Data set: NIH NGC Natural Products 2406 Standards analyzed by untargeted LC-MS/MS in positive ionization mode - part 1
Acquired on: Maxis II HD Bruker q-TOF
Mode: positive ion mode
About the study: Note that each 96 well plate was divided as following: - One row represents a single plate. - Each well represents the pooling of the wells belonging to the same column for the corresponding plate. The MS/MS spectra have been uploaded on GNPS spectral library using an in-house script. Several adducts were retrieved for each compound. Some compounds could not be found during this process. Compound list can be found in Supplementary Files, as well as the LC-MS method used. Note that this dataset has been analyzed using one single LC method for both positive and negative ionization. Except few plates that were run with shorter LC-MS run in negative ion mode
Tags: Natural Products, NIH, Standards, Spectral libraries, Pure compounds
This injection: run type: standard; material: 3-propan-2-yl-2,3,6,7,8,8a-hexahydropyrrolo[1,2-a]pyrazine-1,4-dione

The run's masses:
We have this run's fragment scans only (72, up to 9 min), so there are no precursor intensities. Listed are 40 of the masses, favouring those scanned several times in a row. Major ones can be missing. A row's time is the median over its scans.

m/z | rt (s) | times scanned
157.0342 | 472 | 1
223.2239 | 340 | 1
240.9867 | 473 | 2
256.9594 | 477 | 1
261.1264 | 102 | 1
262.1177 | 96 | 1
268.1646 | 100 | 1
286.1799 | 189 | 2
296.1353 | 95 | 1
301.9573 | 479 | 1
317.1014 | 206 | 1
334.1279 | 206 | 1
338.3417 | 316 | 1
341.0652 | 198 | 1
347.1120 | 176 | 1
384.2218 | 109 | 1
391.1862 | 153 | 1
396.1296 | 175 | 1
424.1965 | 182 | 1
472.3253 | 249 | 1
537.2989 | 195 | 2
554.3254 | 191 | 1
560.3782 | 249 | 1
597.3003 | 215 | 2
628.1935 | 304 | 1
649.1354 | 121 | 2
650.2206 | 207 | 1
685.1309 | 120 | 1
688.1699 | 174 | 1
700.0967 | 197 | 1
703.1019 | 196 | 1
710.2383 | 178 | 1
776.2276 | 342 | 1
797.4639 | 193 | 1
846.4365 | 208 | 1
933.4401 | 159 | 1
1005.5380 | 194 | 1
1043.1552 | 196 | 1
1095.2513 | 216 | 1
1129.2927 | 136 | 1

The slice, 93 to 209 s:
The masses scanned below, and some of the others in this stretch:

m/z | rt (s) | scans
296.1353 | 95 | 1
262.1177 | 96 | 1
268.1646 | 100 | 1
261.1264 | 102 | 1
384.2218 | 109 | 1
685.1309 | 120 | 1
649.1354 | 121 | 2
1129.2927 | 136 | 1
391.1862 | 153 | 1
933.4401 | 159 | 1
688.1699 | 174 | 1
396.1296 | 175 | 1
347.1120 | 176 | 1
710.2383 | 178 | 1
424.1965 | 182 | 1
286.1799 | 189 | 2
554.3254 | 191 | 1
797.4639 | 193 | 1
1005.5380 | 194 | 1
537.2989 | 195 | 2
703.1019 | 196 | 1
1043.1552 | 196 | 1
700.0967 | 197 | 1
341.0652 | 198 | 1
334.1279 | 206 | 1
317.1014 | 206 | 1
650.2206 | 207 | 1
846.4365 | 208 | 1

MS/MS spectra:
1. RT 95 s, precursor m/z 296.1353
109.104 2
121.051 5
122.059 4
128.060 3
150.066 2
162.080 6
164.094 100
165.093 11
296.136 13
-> C12H18N5O4+; most likely C12H17N5O4 as [M+H]+. No structure assigned.
Peak assignments: 164.094 = C7H10N5+; 296.136 = precursor
Candidates for C12H17N5O4 [M+H]+, with the chance of each: N6,N6-Dimethyladenosine, CN(C)c1ncnc2c1ncn2C1OC(CO)C(O)C1O: 16%; n6-ethyladenosine, CCNc1ncnc2c1ncn2C1OC(CO)C(O)C1O: 3%; not listed: 81%

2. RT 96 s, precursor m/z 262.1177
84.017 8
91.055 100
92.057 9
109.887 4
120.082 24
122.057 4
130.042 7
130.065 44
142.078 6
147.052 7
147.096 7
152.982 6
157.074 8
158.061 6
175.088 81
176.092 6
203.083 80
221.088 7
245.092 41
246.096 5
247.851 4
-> C13H16N3O3+; most likely C13H15N3O3 as [M+H]+. No structure assigned.
Peak assignments: 91.055 = C7H7+; 120.082 = C8H10N+; 130.065 = C9H8N+; 157.074 = C10H9N2+; 158.061 = C10H8NO+; 175.088 = C10H11N2O+ (loss of C3H5NO2); 203.083 = C11H11N2O2+ (loss of C2H5NO); 245.092 = C13H13N2O3+ (loss of NH3)
Candidates for C13H15N3O3 [M+H]+, with the chance of each: 2-[(2S,5S)-5-benzyl-3,6-dioxopiperazin-2-yl]acetamide, NC(=O)CC1NC(=O)C(Cc2ccccc2)NC1=O (in silico): 21%; not listed: 79%

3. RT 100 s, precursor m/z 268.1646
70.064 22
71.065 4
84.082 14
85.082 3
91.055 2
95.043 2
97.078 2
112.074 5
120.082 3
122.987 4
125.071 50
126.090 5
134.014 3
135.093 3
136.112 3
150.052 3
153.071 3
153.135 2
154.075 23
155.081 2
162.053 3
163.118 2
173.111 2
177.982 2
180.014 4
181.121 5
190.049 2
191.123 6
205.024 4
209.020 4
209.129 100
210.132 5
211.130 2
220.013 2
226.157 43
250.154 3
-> C13H22N3O3+; most likely C13H21N3O3 as [M+H]+. No structure assigned. Class: Carboxylic acids and derivatives.
Peak assignments: 70.064 = C4H8N+; 84.082 = C5H10N+; 112.074 = C6H10NO+; 125.071 = C6H9N2O+; 126.090 = C7H12NO+; 181.121 = C11H17O2+ (loss of C2H5N3O); 209.129 = C11H17N2O2+ (loss of C2H5NO); 226.157 = C11H20N3O2+ (loss of C2H2O)
Candidates for C13H21N3O3 [M+H]+, with the chance of each: CC(=O)NCCCCC1NC(=O)C2CCCN2C1=O (in silico): 21%; not listed: 79%

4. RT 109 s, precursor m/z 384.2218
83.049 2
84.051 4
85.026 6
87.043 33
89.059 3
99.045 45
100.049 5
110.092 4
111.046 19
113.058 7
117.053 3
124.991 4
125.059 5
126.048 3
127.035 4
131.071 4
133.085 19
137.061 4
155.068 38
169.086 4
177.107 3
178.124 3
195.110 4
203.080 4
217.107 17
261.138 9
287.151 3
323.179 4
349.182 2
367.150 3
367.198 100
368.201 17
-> C16H34NO9+; most likely C16H30O9 as [M+NH4]+. No structure assigned.
Peak assignments: 87.043 = C4H7O2+; 99.045 = C5H7O2+; 111.046 = C6H7O2+; 125.059 = C7H9O2+; 131.071 = C6H11O3+; 133.085 = C6H13O3+; 367.198 = C16H31O9+ (loss of NH3)
Candidates for C16H30O9 [M+NH4]+, with the chance of each: OCCOCCOCCOC=COC=COCCOCCOCCO: 26%; not listed: 74%

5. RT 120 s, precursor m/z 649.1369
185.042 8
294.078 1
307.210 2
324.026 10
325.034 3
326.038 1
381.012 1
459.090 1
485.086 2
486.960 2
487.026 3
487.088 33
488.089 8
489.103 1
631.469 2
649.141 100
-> [M+Na]+ of C27H30O17; a weak lead is q-Gal-glu, O=c1c(OC2OC(CO)C(O)C(O)C2O)c(-c2ccc(O)c(O)c2)oc2cc(OC3OC(CO)C(O)C(O)C3O)cc(O)c12 or something close to it. Class: Flavonoids.
Peak assignments: 185.042 = C6H10NaO5+; 649.141 = precursor

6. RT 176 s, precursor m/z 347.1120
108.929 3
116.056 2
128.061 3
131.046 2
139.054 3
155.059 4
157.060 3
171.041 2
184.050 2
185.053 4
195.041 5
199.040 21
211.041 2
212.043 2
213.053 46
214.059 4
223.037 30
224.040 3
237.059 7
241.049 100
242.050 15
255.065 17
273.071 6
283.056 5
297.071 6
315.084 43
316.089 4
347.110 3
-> C18H19O7+; most likely C18H18O7 as [M+H]+. No structure assigned.
Peak assignments: 199.040 = C12H7O3+; 213.053 = C13H9O3+; 241.049 = C14H9O4+; 255.065 = C15H11O4+ (loss of C3H8O3); 315.084 = C17H15O6+ (loss of CH4O); 347.110 = precursor

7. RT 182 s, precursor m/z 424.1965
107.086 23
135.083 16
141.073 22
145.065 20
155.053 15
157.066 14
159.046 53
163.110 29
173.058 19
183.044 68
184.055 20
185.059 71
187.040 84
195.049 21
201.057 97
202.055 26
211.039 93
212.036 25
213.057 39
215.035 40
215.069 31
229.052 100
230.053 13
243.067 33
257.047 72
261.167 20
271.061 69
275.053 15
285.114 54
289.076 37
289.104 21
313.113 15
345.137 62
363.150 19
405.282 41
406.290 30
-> Tentative composition C21H30NO8+.
Peak assignments: 107.086 = C8H11+; 145.065 = C10H9O+; 157.066 = C11H9O+; 159.046 = C10H7O2+; 163.110 = C11H15O+; 183.044 = C12H7O2+; 185.059 = C12H9O2+; 187.040 = C11H7O3+; 195.049 = C6H11O7+; 202.055 = C4H12NO8+; 211.039 = C13H7O3+; 213.057 = C13H9O3+; 215.035 = C12H7O4+; 215.069 = C13H11O3+; 261.167 = C13H25O5+; 289.104 = C16H17O5+; 345.137 = C19H21O6+

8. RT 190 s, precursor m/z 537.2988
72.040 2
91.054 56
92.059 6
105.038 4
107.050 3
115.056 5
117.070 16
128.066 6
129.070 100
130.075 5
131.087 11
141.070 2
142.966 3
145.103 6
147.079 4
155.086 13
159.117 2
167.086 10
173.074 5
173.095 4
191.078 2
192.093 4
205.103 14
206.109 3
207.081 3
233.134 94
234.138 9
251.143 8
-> Tentative composition C36H41O4+.
Peak assignments: 91.054 = C7H7+; 115.056 = C9H7+; 117.070 = C9H9+; 129.070 = C10H9+; 131.087 = C10H11+; 145.103 = C11H13+; 155.086 = C12H11+; 167.086 = C13H11+; 205.103 = C16H13+; 233.134 = C18H17+; 251.143 = C18H19O+

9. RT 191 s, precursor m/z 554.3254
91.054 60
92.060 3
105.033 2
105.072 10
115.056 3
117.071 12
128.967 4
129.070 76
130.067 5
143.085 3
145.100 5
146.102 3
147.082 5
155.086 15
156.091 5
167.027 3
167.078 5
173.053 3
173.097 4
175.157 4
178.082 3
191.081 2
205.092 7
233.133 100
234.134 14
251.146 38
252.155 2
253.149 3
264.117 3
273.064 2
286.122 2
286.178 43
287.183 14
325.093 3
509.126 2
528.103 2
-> Tentative composition C36H44NO4+. This ion alone may not settle the call.
Peak assignments: 91.054 = C7H7+; 105.072 = C8H9+; 117.071 = C9H9+; 129.070 = C10H9+; 130.067 = C9H8N+; 145.100 = C11H13+; 147.082 = C10H11O+; 155.086 = C12H11+; 233.133 = C18H17+; 251.146 = C18H19O+; 286.178 = C18H24NO2+

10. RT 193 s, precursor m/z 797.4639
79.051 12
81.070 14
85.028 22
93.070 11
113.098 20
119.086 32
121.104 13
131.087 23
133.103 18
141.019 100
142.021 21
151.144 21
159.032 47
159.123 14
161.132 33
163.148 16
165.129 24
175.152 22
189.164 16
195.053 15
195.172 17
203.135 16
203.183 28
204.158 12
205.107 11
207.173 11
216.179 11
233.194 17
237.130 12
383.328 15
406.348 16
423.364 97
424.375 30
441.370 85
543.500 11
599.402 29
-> Tentative composition C42H69O14+.
Peak assignments: 81.070 = C6H9+; 85.028 = C4H5O2+; 93.070 = C7H9+; 119.086 = C9H11+; 131.087 = C10H11+; 133.103 = C10H13+; 141.019 = C6H5O4+; 161.132 = C12H17+; 163.148 = C12H19+; 165.129 = C11H17O+; 189.164 = C14H21+; 205.107 = C9H17O5+; 207.173 = C14H23O+; 237.130 = C17H17O+; 383.328 = C27H43O+; 423.364 = C30H47O+; 441.370 = C30H49O2+; 599.402 = C29H59O12+
Candidates for C42H68O14 [M+H]+, with the chance of each: Soyasaponin III, CC1(C)CC(O)C2(C)CCC3(C)C(=CCC4C5(C)CCC(OC6OC(C(=O)O)C(O)C(O)C6OC6OC(CO)C(O)C(O)C6O)C(C)(CO)C5CCC43C)C2C1: 15%; CC1(C)CCC2(CO)C(O)CC3(C)C(=CCC4C5(C)CCC(OC6OC(C(=O)O)C(O)C(OC7OC(CO)C(O)C(O)C7O)C6O)C(C)(C)C5CCC43C)C2C1: 7%; not listed: 78%

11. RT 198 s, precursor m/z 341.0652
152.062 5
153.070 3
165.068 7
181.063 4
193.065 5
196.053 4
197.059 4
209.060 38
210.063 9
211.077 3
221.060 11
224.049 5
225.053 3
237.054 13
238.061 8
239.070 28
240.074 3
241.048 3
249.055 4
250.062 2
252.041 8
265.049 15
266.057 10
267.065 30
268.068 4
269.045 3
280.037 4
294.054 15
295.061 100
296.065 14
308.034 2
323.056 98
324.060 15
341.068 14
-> C18H13O7+; most likely C18H12O7 as [M+H]+. No structure assigned.
Peak assignments: 165.068 = C13H9+; 193.065 = C14H9O+; 209.060 = C14H9O2+; 221.060 = C15H9O2+; 237.054 = C15H9O3+; 239.070 = C15H11O3+; 249.055 = C16H9O3+ (loss of C2H4O4); 265.049 = C16H9O4+ (loss of C2H4O3); 267.065 = C16H11O4+ (loss of C2H2O3); 295.061 = C17H11O5+ (loss of CH2O2); 323.056 = C18H11O6+ (loss of H2O); 341.068 = precursor
Candidates for C18H12O7 [M+H]+, with the chance of each: Austocystin I, COc1c2c(cc3oc4cccc(O)c4c(=O)c13)OC1OC=CC21O: 7%; O=C1C=C(O)Cc2c1c(O)c1c(O)c3c(cc1c2O)OC1OC=CC31: 5%; COc1c2c(cc3c(=O)c4cccc(O)c4oc13)OC1OC=CC21O: 4%; not listed: 84%

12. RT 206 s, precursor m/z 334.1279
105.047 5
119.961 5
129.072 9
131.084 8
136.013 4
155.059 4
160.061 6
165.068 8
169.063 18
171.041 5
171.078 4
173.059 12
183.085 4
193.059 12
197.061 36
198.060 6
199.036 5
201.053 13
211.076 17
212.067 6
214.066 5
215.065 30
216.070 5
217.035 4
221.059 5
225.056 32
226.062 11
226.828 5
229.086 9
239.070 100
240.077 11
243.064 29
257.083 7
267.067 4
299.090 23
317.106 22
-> [M+NH4]+ of C17H16O6; best candidate, uncertain: COC(=O)CC1CC2=C(C(=O)c3c(O)cccc3C2=O)C(C)O1. Class: Isochromanequinones.
Peak assignments: 129.072 = C10H9+; 131.084 = C10H11+; 160.061 = C6H10NO4+; 169.063 = C12H9O+; 173.059 = C11H9O2+; 197.061 = C13H9O2+; 201.053 = C12H9O3+; 211.076 = C14H11O2+; 221.059 = C15H9O2+; 225.056 = C14H9O3+; 229.086 = C14H13O3+; 239.070 = C15H11O3+; 243.064 = C14H11O4+ (loss of C3H9NO2); 257.083 = C15H13O4+ (loss of C2H7NO2); 267.067 = C16H11O4+; 299.090 = C17H15O5+ (loss of H2O + NH3); 317.106 = C17H17O6+ (loss of NH3)
Candidates for C17H16O6 [M+NH4]+, with the chance of each: COC(=O)CC1CC2=C(C(=O)c3c(O)cccc3C2=O)C(C)O1: 64%; COC(=O)CC1CC2=C(C(=O)c3cccc(O)c3C2=O)C(C)O1: 26%; COC(=O)CC1Cc2cc3c(c(O)c2C(C)O1)C(=O)C=CC3=O: 6%; not listed: 4%

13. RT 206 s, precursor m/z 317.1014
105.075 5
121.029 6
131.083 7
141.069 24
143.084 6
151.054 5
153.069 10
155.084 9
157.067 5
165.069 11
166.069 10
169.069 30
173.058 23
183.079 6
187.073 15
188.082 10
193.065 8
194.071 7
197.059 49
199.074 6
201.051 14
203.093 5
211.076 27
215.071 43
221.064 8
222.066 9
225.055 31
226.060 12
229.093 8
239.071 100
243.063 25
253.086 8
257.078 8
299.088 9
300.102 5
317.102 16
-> Elutes with scan 12, and together they fit one molecule, C17H16O6, as [M+NH4]+ there and [M+H]+ here. [M+H]+ of C17H16O6; best candidate, uncertain: COC(=O)CC1CC2=C(C(=O)c3c(O)cccc3C2=O)C(C)O1. Class: Isochromanequinones.
Peak assignments: 121.029 = C7H5O2+; 141.069 = C11H9+; 143.084 = C11H11+; 151.054 = C12H7+; 153.069 = C12H9+; 155.084 = C12H11+; 165.069 = C13H9+; 173.058 = C11H9O2+; 183.079 = C13H11O+; 193.065 = C14H9O+; 197.059 = C13H9O2+; 199.074 = C13H11O2+; 211.076 = C14H11O2+; 215.071 = C13H11O3+; 225.055 = C14H9O3+ (loss of C3H8O3); 239.071 = C15H11O3+ (loss of C2H6O3); 243.063 = C14H11O4+ (loss of C3H6O2); 253.086 = C16H13O3+ (loss of CH2O2 + H2O); 257.078 = C15H13O4+ (loss of C2H4O2); 299.088 = C17H15O5+ (loss of H2O); 317.102 = precursor
Candidates for C17H16O6 [M+H]+, with the chance of each: COC(=O)CC1CC2=C(C(=O)c3c(O)cccc3C2=O)C(C)O1: 64%; COC(=O)CC1CC2=C(C(=O)c3cccc(O)c3C2=O)C(C)O1: 22%; COC(=O)CC1Cc2cc3c(c(O)c2C(C)O1)C(=O)C=CC3=O: 4%; not listed: 10%

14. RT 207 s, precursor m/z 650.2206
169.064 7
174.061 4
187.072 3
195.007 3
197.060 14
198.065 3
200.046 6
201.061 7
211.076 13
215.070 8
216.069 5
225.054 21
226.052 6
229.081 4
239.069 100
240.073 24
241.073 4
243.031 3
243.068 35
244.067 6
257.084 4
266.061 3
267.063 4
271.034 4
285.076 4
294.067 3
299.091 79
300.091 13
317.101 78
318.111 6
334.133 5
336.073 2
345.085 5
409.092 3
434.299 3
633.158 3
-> Comes out with scan 12, and the two masses fit one molecule, C17H16O6, as [M+NH4]+ there and [2M+NH4]+ here. [2M+NH4]+ of C17H16O6; best candidate, uncertain: COC(=O)CC1CC2=C(C(=O)c3c(O)cccc3C2=O)C(C)O1. This ion alone may not settle the call.
Peak assignments: 169.064 = C12H9O+; 197.060 = C13H9O2+; 201.061 = C5H13O8+; 211.076 = C14H11O2+; 215.070 = C13H11O3+; 216.069 = C5H14NO8+; 225.054 = C14H9O3+; 226.052 = C13H8NO3+; 239.069 = C15H11O3+; 244.067 = C6H14NO9+; 267.063 = C16H11O4+; 299.091 = C17H15O5+; 300.091 = C9H18NO10+; 317.101 = C17H17O6+; 318.111 = C20H16NO3+; 334.133 = C10H24NO11+

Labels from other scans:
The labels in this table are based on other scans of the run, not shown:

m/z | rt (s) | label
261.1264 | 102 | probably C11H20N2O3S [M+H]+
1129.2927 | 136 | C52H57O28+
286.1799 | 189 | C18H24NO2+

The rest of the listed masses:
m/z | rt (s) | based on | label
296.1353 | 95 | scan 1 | probably C12H17N5O4 [M+H]+
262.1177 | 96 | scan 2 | probably C13H15N3O3 [M+H]+
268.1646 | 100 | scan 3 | probably C13H21N3O3 [M+H]+
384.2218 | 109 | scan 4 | probably C16H30O9 [M+NH4]+
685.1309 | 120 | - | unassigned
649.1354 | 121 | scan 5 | tentatively q-Gal-glu or an isomer, C27H30O17 [M+Na]+
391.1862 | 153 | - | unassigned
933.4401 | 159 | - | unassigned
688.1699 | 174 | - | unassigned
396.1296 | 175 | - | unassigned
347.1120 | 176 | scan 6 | probably C18H18O7 [M+H]+
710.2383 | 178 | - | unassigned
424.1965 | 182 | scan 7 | tentatively C21H30NO8+
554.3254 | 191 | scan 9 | tentatively C36H44NO4+
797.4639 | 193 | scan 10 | tentatively C42H69O14+
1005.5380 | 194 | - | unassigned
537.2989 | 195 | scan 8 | tentatively C36H41O4+
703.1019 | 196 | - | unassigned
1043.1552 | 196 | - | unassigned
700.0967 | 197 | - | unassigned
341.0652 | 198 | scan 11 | probably C18H12O7 [M+H]+
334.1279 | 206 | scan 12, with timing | probably [M+NH4]+ of the molecule that gives 317.1014 (tentatively COC(=O)CC1CC2=C(C(=O)c3c(O)cccc3C2=O)C(C)O1)
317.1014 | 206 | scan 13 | tentatively COC(=O)CC1CC2=C(C(=O)c3c(O)cccc3C2=O)C(C)O1, C17H16O6 [M+H]+
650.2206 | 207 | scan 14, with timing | probably [2M+NH4]+ of the molecule that gives 317.1014 (tentatively COC(=O)CC1CC2=C(C(=O)c3c(O)cccc3C2=O)C(C)O1)
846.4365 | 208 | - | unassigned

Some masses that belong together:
- At 206 s, 3 masses probably come from one molecule, tentatively COC(=O)CC1CC2=C(C(=O)c3c(O)cccc3C2=O)C(C)O1 (C17H16O6): 317.1014 [M+H]+, 334.1279 [M+NH4]+ and 650.2206 [2M+NH4]+.